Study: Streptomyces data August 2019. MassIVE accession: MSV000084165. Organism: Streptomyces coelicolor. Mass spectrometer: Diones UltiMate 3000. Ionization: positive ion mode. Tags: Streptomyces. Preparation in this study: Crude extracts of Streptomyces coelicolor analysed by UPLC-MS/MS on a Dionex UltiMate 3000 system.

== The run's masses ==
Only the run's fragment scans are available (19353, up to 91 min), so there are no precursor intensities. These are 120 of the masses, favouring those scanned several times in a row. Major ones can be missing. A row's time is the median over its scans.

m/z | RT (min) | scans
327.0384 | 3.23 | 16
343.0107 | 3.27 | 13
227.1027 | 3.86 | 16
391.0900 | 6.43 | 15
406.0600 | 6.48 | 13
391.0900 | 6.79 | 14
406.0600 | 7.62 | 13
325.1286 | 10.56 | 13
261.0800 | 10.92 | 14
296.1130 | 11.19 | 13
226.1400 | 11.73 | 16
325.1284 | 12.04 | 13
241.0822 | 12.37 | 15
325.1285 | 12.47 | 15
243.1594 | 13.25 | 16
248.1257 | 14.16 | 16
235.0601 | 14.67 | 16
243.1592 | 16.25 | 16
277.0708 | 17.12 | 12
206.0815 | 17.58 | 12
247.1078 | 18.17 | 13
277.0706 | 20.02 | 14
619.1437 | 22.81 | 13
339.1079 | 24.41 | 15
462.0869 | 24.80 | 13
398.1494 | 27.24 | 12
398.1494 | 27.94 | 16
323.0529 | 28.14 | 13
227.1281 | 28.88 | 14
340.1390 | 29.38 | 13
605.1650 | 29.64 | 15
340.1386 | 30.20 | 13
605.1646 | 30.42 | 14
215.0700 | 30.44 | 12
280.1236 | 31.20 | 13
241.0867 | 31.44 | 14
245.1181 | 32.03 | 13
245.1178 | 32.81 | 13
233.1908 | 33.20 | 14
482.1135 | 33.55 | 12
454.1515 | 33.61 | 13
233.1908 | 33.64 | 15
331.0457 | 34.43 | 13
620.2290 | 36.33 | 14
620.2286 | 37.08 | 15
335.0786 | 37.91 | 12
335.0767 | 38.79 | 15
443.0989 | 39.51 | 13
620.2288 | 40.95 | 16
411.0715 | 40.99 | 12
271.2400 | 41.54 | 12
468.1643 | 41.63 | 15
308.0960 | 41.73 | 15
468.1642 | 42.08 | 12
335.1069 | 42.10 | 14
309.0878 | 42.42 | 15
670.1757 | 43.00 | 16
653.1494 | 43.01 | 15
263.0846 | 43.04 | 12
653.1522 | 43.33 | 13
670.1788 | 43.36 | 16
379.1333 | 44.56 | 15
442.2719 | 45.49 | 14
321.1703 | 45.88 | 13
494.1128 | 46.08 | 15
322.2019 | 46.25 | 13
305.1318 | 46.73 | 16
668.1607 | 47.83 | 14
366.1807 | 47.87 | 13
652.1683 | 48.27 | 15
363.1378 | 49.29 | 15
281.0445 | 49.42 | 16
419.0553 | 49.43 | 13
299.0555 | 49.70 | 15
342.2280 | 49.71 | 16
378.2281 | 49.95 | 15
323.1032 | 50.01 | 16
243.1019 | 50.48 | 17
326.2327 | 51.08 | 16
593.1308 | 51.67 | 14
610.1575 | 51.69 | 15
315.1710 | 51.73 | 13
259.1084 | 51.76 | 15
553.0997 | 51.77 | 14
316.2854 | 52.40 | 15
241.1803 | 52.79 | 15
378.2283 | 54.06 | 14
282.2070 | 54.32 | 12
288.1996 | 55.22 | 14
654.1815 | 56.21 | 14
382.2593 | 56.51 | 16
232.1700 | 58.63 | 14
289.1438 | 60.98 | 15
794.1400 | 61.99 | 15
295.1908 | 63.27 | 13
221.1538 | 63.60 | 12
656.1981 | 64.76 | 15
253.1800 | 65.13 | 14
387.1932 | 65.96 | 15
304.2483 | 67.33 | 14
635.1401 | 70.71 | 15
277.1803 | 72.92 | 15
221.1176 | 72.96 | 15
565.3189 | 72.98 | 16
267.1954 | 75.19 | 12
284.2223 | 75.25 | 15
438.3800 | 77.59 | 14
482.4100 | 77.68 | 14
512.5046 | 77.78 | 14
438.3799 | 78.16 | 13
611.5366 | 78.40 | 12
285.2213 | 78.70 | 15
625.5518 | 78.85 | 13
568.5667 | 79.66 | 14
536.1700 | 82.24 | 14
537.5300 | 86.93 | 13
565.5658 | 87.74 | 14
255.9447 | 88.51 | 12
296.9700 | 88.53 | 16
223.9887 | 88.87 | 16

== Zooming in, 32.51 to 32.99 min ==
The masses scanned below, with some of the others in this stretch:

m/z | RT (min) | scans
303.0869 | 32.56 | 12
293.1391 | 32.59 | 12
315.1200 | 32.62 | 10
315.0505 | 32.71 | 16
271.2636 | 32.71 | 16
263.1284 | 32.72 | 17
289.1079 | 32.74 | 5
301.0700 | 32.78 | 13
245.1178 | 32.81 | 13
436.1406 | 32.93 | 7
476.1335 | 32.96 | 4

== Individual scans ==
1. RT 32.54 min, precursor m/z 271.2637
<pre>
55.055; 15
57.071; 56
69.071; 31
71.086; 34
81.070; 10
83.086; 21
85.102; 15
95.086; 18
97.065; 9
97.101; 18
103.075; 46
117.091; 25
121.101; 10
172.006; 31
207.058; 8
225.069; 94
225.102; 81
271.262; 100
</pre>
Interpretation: Ion C17H35O2+, likely [M+H]+ of C17H34O2; structure open. Confidence 0.98.

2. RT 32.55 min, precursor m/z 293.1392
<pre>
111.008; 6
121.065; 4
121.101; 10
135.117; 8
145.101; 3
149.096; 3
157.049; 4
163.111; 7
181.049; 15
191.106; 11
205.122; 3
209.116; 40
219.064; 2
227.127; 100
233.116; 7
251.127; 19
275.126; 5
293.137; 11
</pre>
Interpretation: Ion C16H21O5+, likely [M+H]+ of C16H20O5; structure open. Confidence 0.88.

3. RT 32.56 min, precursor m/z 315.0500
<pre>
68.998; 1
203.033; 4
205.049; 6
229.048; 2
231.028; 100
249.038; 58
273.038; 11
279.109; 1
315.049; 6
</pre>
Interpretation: Tentative composition C16H11O7+. Confidence 0.87.
Possible structures (probability): Cc1c2c(cc(O)c1-c1cc(O)cc(=O)o1)C(=O)C(=O)C=C2O as [M+H]+ (0.14) | (4,6-diacetyloxy-5,8-dioxonaphthalen-1-yl) acetate, CC(=O)OC1=CC(=O)c2c(OC(C)=O)ccc(OC(C)=O)c2C1=O as [M+H-H2O]+ (0.09) | none of these (0.77)

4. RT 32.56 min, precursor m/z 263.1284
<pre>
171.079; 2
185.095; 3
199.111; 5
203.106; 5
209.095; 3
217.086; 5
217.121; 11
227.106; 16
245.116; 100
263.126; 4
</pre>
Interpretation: Ion C15H19O4+, likely [M+H]+ of C15H18O4; structure open. Confidence 0.97.

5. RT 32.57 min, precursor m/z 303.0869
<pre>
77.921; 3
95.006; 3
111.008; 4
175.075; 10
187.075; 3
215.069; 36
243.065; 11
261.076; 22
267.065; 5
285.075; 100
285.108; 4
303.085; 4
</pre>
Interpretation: Ion C16H15O6+, likely [M+H]+ of C16H14O6; structure open. Confidence 0.98.
Possible structures for C16H14O6 [M+H]+ (probability): EM18, CC1(O)CC(=O)c2c(O)cccc2C1c1cc(=O)cc(O)o1 (0.20) | CC1(O)CC(=O)c2c(Cc3cc(O)cc(=O)o3)cccc2O1 (0.17) | Mutactin, Cc1cc(O)c2c(c1-c1cc(=O)cc(O)o1)CC(O)CC2=O (0.09) | none of these (0.54)

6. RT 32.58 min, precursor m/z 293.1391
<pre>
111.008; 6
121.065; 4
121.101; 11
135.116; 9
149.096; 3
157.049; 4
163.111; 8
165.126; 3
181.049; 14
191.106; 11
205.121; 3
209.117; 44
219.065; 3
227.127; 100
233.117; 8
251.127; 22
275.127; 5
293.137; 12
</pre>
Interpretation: Ion C16H21O5+, likely [M+H]+ of C16H20O5; structure open. Confidence 0.88.

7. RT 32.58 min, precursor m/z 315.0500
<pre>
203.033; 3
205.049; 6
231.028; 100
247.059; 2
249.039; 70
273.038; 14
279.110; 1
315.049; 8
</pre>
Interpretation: Tentative composition C16H11O7+. Confidence 0.87.
Possible structures (probability): Cc1c2c(cc(O)c1-c1cc(O)cc(=O)o1)C(=O)C(=O)C=C2O as [M+H]+ (0.14) | (4,6-diacetyloxy-5,8-dioxonaphthalen-1-yl) acetate, CC(=O)OC1=CC(=O)c2c(OC(C)=O)ccc(OC(C)=O)c2C1=O as [M+H-H2O]+ (0.09) | none of these (0.77)

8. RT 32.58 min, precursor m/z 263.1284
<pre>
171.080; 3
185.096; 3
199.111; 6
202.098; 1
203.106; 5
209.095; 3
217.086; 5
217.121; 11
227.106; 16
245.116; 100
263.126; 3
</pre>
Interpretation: Ion C15H19O4+, likely [M+H]+ of C15H18O4; structure open. Confidence 0.97.

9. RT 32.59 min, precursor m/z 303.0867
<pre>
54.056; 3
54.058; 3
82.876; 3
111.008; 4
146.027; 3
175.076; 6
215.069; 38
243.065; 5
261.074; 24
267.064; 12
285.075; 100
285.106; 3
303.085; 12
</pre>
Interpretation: Ion C16H15O6+, likely [M+H]+ of C16H14O6; structure open. Confidence 0.98.
Possible structures for C16H14O6 [M+H]+ (probability): EM18, CC1(O)CC(=O)c2c(O)cccc2C1c1cc(=O)cc(O)o1 (0.20) | CC1(O)CC(=O)c2c(Cc3cc(O)cc(=O)o3)cccc2O1 (0.17) | Mutactin, Cc1cc(O)c2c(c1-c1cc(=O)cc(O)o1)CC(O)CC2=O (0.09) | none of these (0.54)

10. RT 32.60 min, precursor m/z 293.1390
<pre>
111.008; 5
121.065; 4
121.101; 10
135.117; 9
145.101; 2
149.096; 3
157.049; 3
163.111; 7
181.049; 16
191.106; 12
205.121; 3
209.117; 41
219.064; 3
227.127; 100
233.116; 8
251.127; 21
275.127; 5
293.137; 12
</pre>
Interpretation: Ion C16H21O5+, likely [M+H]+ of C16H20O5; structure open. Confidence 0.88.

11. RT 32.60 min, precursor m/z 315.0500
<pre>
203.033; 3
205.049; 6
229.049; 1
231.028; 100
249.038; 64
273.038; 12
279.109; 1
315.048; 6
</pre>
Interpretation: Tentative composition C16H11O7+. Confidence 0.87.
Possible structures (probability): Cc1c2c(cc(O)c1-c1cc(O)cc(=O)o1)C(=O)C(=O)C=C2O as [M+H]+ (0.14) | (4,6-diacetyloxy-5,8-dioxonaphthalen-1-yl) acetate, CC(=O)OC1=CC(=O)c2c(OC(C)=O)ccc(OC(C)=O)c2C1=O as [M+H-H2O]+ (0.09) | none of these (0.77)

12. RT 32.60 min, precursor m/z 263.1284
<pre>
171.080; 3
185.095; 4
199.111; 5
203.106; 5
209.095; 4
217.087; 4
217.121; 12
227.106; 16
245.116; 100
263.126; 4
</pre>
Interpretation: Ion C15H19O4+, likely [M+H]+ of C15H18O4; structure open. Confidence 0.97.

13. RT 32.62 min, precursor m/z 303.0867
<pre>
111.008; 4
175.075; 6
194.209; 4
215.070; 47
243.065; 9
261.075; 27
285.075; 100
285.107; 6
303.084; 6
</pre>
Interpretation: Ion C16H15O6+, likely [M+H]+ of C16H14O6; structure open. Confidence 0.98.
Possible structures for C16H14O6 [M+H]+ (probability): EM18, CC1(O)CC(=O)c2c(O)cccc2C1c1cc(=O)cc(O)o1 (0.20) | CC1(O)CC(=O)c2c(Cc3cc(O)cc(=O)o3)cccc2O1 (0.17) | Mutactin, Cc1cc(O)c2c(c1-c1cc(=O)cc(O)o1)CC(O)CC2=O (0.09) | none of these (0.54)

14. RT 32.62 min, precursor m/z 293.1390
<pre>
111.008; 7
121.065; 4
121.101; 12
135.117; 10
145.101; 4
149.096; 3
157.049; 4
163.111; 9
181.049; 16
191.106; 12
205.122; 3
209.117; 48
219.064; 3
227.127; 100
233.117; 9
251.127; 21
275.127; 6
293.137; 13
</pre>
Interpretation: Ion C16H21O5+, likely [M+H]+ of C16H20O5; structure open. Confidence 0.88.

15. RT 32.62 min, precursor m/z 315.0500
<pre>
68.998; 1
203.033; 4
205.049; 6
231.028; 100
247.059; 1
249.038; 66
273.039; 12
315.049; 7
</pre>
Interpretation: Tentative composition C16H11O7+. Confidence 0.87.
Possible structures (probability): Cc1c2c(cc(O)c1-c1cc(O)cc(=O)o1)C(=O)C(=O)C=C2O as [M+H]+ (0.14) | (4,6-diacetyloxy-5,8-dioxonaphthalen-1-yl) acetate, CC(=O)OC1=CC(=O)c2c(OC(C)=O)ccc(OC(C)=O)c2C1=O as [M+H-H2O]+ (0.09) | none of these (0.77)

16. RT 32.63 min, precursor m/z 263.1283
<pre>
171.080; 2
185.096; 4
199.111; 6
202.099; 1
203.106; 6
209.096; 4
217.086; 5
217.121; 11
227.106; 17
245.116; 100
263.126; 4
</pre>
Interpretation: Ion C15H19O4+, likely [M+H]+ of C15H18O4; structure open. Confidence 0.97.

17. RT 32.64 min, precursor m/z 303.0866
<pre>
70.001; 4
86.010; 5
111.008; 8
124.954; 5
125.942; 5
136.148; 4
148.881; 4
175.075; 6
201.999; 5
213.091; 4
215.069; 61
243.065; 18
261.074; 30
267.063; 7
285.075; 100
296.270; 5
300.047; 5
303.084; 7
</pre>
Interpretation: Ion C16H15O6+, likely [M+H]+ of C16H14O6; structure open. Confidence 0.97.
Possible structures for C16H14O6 [M+H]+ (probability): EM18, CC1(O)CC(=O)c2c(O)cccc2C1c1cc(=O)cc(O)o1 (0.20) | CC1(O)CC(=O)c2c(Cc3cc(O)cc(=O)o3)cccc2O1 (0.17) | Mutactin, Cc1cc(O)c2c(c1-c1cc(=O)cc(O)o1)CC(O)CC2=O (0.09) | none of these (0.54)

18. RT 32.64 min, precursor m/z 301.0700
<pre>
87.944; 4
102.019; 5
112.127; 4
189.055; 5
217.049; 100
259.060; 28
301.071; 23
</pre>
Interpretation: The ion is C16H13O6+. Confidence 1.00.

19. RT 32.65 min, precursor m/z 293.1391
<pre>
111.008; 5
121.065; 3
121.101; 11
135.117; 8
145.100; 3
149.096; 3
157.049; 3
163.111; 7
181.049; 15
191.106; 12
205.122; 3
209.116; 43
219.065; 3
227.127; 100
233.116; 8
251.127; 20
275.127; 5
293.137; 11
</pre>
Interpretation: Ion C16H21O5+, likely [M+H]+ of C16H20O5; structure open. Confidence 0.88.

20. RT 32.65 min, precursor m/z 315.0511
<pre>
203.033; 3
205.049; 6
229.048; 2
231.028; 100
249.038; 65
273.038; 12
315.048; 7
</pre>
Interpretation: Tentative composition C16H11O7+. Confidence 0.87.
Possible structures (probability): Cc1c2c(cc(O)c1-c1cc(O)cc(=O)o1)C(=O)C(=O)C=C2O as [M+H]+ (0.14) | (4,6-diacetyloxy-5,8-dioxonaphthalen-1-yl) acetate, CC(=O)OC1=CC(=O)c2c(OC(C)=O)ccc(OC(C)=O)c2C1=O as [M+H-H2O]+ (0.09) | none of these (0.77)

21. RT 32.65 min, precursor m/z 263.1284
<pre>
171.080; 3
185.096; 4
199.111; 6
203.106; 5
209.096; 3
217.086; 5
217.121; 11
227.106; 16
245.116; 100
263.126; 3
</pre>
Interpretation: Ion C15H19O4+, likely [M+H]+ of C15H18O4; structure open. Confidence 0.97.

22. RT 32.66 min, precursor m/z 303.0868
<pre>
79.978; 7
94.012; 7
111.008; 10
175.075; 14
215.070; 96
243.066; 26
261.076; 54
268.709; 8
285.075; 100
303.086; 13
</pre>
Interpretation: Ion C16H15O6+, likely [M+H]+ of C16H14O6; structure open. Confidence 0.98.
Possible structures for C16H14O6 [M+H]+ (probability): EM18, CC1(O)CC(=O)c2c(O)cccc2C1c1cc(=O)cc(O)o1 (0.20) | CC1(O)CC(=O)c2c(Cc3cc(O)cc(=O)o3)cccc2O1 (0.17) | Mutactin, Cc1cc(O)c2c(c1-c1cc(=O)cc(O)o1)CC(O)CC2=O (0.09) | none of these (0.54)

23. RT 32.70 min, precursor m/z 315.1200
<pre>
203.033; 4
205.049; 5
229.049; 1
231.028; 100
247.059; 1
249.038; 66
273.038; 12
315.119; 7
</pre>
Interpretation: The ion is C16H20NaO5+. This ion alone may not settle the call.

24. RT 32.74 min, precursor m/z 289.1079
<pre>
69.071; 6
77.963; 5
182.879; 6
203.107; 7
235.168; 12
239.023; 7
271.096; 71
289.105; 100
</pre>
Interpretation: Mass differences fit H2O to 271.096. Tentative composition C16H17O5+. Confidence 0.76.
Possible structures for C16H16O5 [M+H]+ (probability): COC1=CC(=O)c2c(cc3c(c2O)C(C)OC(C)C3)C1=O (0.07) | COC1=CC(=O)c2cc3c(c(O)c2C1=O)C(C)OC(C)C3 (0.04) | none of these (0.89)

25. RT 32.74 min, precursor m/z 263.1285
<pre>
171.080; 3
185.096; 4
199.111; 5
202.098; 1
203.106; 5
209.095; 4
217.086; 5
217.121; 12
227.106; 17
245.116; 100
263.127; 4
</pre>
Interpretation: Ion C15H19O4+, likely [M+H]+ of C15H18O4; structure open. Confidence 0.97.

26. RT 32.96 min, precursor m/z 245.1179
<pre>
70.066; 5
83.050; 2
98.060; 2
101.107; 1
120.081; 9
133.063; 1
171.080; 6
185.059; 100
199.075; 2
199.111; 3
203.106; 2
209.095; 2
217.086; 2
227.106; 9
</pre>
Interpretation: The ion is C15H17O3+. Confidence 1.00.

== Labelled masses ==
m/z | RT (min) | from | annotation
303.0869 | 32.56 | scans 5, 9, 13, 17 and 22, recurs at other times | probably C16H14O6 [M+H]+ (perhaps background, or a peak's tail)
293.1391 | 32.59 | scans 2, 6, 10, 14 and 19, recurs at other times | probably C16H20O5 [M+H]+ (perhaps background, or a peak's tail)
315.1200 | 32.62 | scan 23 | probably C16H20NaO5+
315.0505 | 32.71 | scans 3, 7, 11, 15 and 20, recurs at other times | tentatively C16H11O7+ (perhaps background, or a peak's tail)
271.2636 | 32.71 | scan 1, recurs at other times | probably C17H34O2 [M+H]+ (perhaps background, or a peak's tail)
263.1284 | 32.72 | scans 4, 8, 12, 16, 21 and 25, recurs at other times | probably C15H18O4 [M+H]+ (perhaps background, or a peak's tail)
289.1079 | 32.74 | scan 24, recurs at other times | tentatively C16H17O5+ (perhaps background, or a peak's tail)
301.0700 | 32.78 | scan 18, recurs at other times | C16H13O6+ (perhaps background, or a peak's tail)
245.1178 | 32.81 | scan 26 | C15H17O3+
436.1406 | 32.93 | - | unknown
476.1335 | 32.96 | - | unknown